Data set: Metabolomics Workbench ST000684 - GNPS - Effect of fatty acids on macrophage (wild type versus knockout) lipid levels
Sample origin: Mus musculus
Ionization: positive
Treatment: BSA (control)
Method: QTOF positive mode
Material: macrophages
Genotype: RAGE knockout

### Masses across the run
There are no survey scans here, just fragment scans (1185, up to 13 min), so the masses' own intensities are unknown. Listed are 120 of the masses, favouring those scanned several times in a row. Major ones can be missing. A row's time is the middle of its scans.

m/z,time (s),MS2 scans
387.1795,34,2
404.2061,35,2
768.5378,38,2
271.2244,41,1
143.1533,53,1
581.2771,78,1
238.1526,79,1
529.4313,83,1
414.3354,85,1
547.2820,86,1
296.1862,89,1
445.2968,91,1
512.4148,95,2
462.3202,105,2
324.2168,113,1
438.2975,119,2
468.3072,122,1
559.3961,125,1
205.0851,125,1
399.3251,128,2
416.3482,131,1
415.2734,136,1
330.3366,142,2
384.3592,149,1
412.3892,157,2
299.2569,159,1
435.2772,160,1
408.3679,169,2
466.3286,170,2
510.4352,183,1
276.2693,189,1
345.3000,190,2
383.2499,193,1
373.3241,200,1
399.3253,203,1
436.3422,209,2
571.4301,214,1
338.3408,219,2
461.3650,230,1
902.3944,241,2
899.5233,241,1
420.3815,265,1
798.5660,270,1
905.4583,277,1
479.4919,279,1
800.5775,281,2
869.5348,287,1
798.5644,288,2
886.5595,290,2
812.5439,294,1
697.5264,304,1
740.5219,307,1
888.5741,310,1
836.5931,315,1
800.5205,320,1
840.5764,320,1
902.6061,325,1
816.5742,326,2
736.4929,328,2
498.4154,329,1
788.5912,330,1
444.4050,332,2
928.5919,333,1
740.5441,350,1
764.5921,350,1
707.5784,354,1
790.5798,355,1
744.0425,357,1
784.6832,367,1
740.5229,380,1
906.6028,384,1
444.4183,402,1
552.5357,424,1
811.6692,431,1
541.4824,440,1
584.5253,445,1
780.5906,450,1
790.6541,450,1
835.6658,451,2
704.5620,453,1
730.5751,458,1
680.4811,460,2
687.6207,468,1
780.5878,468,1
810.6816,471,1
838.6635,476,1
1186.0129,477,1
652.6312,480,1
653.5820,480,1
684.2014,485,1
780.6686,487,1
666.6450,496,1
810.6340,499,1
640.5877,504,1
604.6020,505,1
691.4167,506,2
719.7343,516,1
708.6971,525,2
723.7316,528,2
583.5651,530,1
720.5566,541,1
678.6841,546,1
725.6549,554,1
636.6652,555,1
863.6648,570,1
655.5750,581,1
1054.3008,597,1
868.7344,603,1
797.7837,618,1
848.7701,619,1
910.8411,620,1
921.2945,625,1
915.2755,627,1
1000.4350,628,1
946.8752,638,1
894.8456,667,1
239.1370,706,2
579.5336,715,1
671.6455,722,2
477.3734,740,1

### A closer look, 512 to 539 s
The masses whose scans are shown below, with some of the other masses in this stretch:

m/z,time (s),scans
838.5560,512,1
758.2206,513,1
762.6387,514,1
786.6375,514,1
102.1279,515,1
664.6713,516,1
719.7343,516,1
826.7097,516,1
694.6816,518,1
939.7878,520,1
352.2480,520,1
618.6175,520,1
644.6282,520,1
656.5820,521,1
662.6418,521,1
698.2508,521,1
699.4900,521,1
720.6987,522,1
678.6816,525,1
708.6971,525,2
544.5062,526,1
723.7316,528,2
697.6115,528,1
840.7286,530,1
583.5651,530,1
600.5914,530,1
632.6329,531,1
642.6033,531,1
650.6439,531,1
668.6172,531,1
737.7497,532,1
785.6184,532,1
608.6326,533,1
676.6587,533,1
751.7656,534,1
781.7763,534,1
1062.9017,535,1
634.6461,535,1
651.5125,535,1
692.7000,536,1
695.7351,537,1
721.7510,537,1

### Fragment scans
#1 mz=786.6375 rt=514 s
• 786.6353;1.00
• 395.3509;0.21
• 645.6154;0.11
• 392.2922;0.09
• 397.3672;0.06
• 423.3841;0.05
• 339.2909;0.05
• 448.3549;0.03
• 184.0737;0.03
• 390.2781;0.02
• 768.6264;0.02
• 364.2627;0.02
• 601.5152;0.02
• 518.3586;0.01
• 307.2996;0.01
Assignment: Composition C45H89NO7P+; not identified further.
Annotated peaks:
- m/z 786.6353 precursor
- m/z 768.6264 C45H87NO6P+ loss of H2O
- m/z 645.6154 C43H81O3+ loss of C2H8NO4P
- m/z 518.3586 C27H53NO6P+
- m/z 448.3549 C24H51NO4P+
- m/z 423.3841 C27H51O3+
- m/z 397.3672 C25H49O3+
- m/z 395.3509 C25H47O3+
- m/z 339.2909 C24H37N+•
- m/z 184.0737 C5H15NO4P+

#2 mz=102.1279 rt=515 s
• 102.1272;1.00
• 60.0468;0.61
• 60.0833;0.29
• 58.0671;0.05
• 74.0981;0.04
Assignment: Tentative composition C6H16N+.

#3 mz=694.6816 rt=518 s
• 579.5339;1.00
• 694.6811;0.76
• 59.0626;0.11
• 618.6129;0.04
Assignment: Reads as inorganic or metal-containing ion.

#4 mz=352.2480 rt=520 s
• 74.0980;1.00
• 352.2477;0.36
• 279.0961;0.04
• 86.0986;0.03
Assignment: Composition C20H34NO4+; not identified further. This scan alone may not settle the call.

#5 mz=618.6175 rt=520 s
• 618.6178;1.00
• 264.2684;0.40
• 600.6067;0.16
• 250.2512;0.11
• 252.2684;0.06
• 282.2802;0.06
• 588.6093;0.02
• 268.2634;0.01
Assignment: [M+H-H2O]+ of Cer 18:1;O2/23:0, C41H81NO3 (rule-based lipid annotation).
Annotated peaks:
- m/z 618.6178 precursor
- m/z 600.6067 C41H78NO+ loss of H2O
- m/z 588.6093 C40H78NO+ loss of CH2O
- m/z 282.2802 C18H36NO+
- m/z 264.2684 C18H34N+
- m/z 252.2684 C17H34N+
- m/z 250.2512 C17H32N+

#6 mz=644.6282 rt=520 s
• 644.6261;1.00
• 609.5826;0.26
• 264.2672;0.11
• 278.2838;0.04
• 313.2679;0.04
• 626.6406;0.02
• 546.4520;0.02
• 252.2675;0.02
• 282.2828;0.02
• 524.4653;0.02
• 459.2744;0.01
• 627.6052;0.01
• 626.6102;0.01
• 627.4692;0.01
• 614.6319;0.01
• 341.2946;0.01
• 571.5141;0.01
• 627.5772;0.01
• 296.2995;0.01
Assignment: Formula candidates: C38H82N3O4+, score 0.08. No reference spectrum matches.

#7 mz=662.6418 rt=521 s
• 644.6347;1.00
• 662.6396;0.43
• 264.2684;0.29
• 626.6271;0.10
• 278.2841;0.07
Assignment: A weak lead: Cer 43:2;O2, C43H83NO3, [M+H]+.
Annotated peaks:
- m/z 662.6396 precursor
- m/z 644.6347 C43H82NO2+ loss of H2O
- m/z 278.2841 C19H36N+
- m/z 264.2684 C18H34N+

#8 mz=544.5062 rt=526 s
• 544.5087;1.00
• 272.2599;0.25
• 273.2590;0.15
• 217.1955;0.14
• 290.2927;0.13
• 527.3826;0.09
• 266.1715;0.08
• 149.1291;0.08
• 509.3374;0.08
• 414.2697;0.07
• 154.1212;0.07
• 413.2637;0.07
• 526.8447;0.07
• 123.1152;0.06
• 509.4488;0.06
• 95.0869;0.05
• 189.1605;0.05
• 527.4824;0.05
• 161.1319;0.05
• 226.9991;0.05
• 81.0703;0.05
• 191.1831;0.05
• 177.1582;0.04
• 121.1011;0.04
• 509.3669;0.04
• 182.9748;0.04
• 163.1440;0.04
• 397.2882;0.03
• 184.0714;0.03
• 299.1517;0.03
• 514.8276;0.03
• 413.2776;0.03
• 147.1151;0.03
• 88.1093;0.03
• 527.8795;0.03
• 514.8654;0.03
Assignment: Fragments with one fitting formula: 163.1440 C7H19N2O2+, 161.1319 C12H17+, 121.1011 C9H13+, 81.0703 C6H9+. No confident formula. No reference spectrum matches.

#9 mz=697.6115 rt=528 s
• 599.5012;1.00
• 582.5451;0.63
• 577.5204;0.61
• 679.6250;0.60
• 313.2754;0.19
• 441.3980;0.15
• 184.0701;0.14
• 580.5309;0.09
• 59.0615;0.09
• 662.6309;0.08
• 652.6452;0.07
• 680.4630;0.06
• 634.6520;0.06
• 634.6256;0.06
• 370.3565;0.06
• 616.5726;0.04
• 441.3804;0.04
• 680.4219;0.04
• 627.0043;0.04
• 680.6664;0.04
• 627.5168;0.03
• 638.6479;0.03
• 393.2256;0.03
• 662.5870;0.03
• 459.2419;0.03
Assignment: Reads as inorganic or metal-containing ion.

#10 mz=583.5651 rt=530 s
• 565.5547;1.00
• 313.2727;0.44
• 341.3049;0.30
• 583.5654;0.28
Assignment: Composition C37H75O4+; not identified further. Likely class: Glycerolipids.
Annotated peaks:
- m/z 583.5654 precursor
- m/z 565.5547 C37H73O3+ loss of H2O
- m/z 341.3049 C21H41O3+
- m/z 313.2727 C19H37O3+

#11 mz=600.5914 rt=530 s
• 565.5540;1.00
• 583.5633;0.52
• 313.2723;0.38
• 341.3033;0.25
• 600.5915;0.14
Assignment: Ion C37H78NO4+, likely [M+NH4]+ of C37H74O4; structure open.
Annotated peaks:
- m/z 600.5915 precursor
- m/z 583.5633 C37H75O4+ loss of NH3
- m/z 565.5540 C37H73O3+ loss of H2O + NH3
- m/z 313.2723 C19H37O3+

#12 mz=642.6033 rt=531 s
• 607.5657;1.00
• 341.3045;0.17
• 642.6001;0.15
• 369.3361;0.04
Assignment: Tentative composition C39H80NO5+.
Annotated peaks:
- m/z 642.6001 precursor
- m/z 607.5657 C39H75O4+ loss of H2O + NH3
- m/z 341.3045 C21H41O3+

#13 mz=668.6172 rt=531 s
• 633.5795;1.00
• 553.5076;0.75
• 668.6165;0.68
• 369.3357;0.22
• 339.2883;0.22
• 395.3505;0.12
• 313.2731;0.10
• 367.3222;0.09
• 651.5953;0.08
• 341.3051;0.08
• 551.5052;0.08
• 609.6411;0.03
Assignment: Composition C41H82NO5+; not identified further.
Annotated peaks:
- m/z 668.6165 precursor
- m/z 633.5795 C41H77O4+ loss of H2O + NH3
- m/z 395.3505 C25H47O3+
- m/z 369.3357 C23H45O3+
- m/z 341.3051 C21H41O3+
- m/z 339.2883 C21H39O3+
- m/z 313.2731 C19H37O3+

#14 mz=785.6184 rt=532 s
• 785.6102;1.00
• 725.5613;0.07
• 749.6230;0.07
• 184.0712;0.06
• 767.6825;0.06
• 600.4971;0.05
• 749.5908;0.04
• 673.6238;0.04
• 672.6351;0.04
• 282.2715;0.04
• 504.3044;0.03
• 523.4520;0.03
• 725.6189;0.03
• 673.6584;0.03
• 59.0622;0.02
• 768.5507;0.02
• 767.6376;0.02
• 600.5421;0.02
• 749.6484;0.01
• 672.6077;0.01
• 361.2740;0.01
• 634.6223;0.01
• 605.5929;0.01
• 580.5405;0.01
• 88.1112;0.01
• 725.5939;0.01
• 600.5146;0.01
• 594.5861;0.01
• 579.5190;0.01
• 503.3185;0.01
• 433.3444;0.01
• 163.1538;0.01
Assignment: A weak lead: PC O-36:4, C44H82NO7P, [M+NH4]+.

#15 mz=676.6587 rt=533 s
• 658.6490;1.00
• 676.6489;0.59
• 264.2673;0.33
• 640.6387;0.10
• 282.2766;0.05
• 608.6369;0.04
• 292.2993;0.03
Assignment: Cer 18:1;O2/26:1, C44H85NO3, [M+H]+; ceramide by its class-specific fragments.
Annotated peaks:
- m/z 658.6490 C44H84NO2+ loss of H2O
- m/z 640.6387 C44H82NO+ loss of 2 H2O
- m/z 264.2673 C18H34N+

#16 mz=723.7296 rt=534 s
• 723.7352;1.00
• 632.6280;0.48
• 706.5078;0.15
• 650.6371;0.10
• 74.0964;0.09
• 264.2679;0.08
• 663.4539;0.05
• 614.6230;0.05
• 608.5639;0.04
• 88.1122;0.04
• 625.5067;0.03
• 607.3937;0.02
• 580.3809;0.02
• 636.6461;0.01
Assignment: Fragments with one fitting formula: 88.1122 C5H14N+, 74.0964 C4H12N+. No confident formula. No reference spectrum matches.

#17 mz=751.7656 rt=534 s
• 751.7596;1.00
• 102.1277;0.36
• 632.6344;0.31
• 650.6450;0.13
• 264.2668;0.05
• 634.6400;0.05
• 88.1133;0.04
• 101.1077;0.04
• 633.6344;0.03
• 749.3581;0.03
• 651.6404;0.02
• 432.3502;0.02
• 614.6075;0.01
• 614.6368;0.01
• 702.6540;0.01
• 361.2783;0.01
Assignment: Fragments with one fitting formula: 102.1277 C6H16N+, 101.1077 C5H13N2+. Formula candidates: C48H99N2O3+, score 0.25. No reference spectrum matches.

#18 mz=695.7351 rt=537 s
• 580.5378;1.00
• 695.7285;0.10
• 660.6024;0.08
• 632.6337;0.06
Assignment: Reads as inorganic or metal-containing ion.

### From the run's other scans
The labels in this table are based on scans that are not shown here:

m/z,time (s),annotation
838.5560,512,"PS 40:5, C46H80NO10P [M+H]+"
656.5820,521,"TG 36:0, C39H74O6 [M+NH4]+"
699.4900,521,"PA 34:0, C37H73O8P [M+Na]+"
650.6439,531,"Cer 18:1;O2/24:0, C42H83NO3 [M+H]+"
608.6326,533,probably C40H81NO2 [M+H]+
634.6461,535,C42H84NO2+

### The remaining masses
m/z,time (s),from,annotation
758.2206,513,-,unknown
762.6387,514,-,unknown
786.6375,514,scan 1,C45H89NO7P+
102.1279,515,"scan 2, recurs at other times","tentatively C6H16N+ (perhaps background, or a peak's tail)"
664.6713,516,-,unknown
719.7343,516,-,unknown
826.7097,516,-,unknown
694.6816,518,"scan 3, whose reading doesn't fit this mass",unknown
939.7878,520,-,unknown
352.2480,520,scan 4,probably C20H34NO4+
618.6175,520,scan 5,"Cer 18:1;O2/23:0, C41H81NO3 [M+H-H2O]+"
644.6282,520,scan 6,unknown
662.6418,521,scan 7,"tentatively Cer 43:2;O2, C43H83NO3 [M+H]+"
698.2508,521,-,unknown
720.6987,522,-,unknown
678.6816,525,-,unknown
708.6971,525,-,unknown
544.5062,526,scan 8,unknown
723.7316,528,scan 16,unknown
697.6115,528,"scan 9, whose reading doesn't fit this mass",unknown
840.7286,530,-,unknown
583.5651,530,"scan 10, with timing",probably [M+H]+ of the molecule that gives 600.5914 (C37H74O4)
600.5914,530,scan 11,probably C37H74O4 [M+NH4]+
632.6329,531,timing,probably [M+H-H2O]+ of the molecule that gives 650.6439 (Cer 18:1;O2/24:0)
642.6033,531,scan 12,tentatively C39H80NO5+
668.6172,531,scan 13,C41H82NO5+
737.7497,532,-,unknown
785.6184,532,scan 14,"tentatively PC O-36:4, C44H82NO7P [M+NH4]+"
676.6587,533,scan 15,"Cer 18:1;O2/26:1, C44H85NO3 [M+H]+"
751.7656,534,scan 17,unknown
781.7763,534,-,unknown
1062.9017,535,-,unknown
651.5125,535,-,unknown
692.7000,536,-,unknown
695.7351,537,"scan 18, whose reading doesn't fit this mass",unknown
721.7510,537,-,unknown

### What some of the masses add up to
- At 530 s, 2 masses probably come from one molecule, C37H74O4: 600.5914 [M+NH4]+ and 583.5651 [M+H]+.
- At 531 s, 2 masses probably come from one molecule, Cer 18:1;O2/24:0 (C42H83NO3): 650.6439 [M+H]+ and 632.6329 [M+H-H2O]+.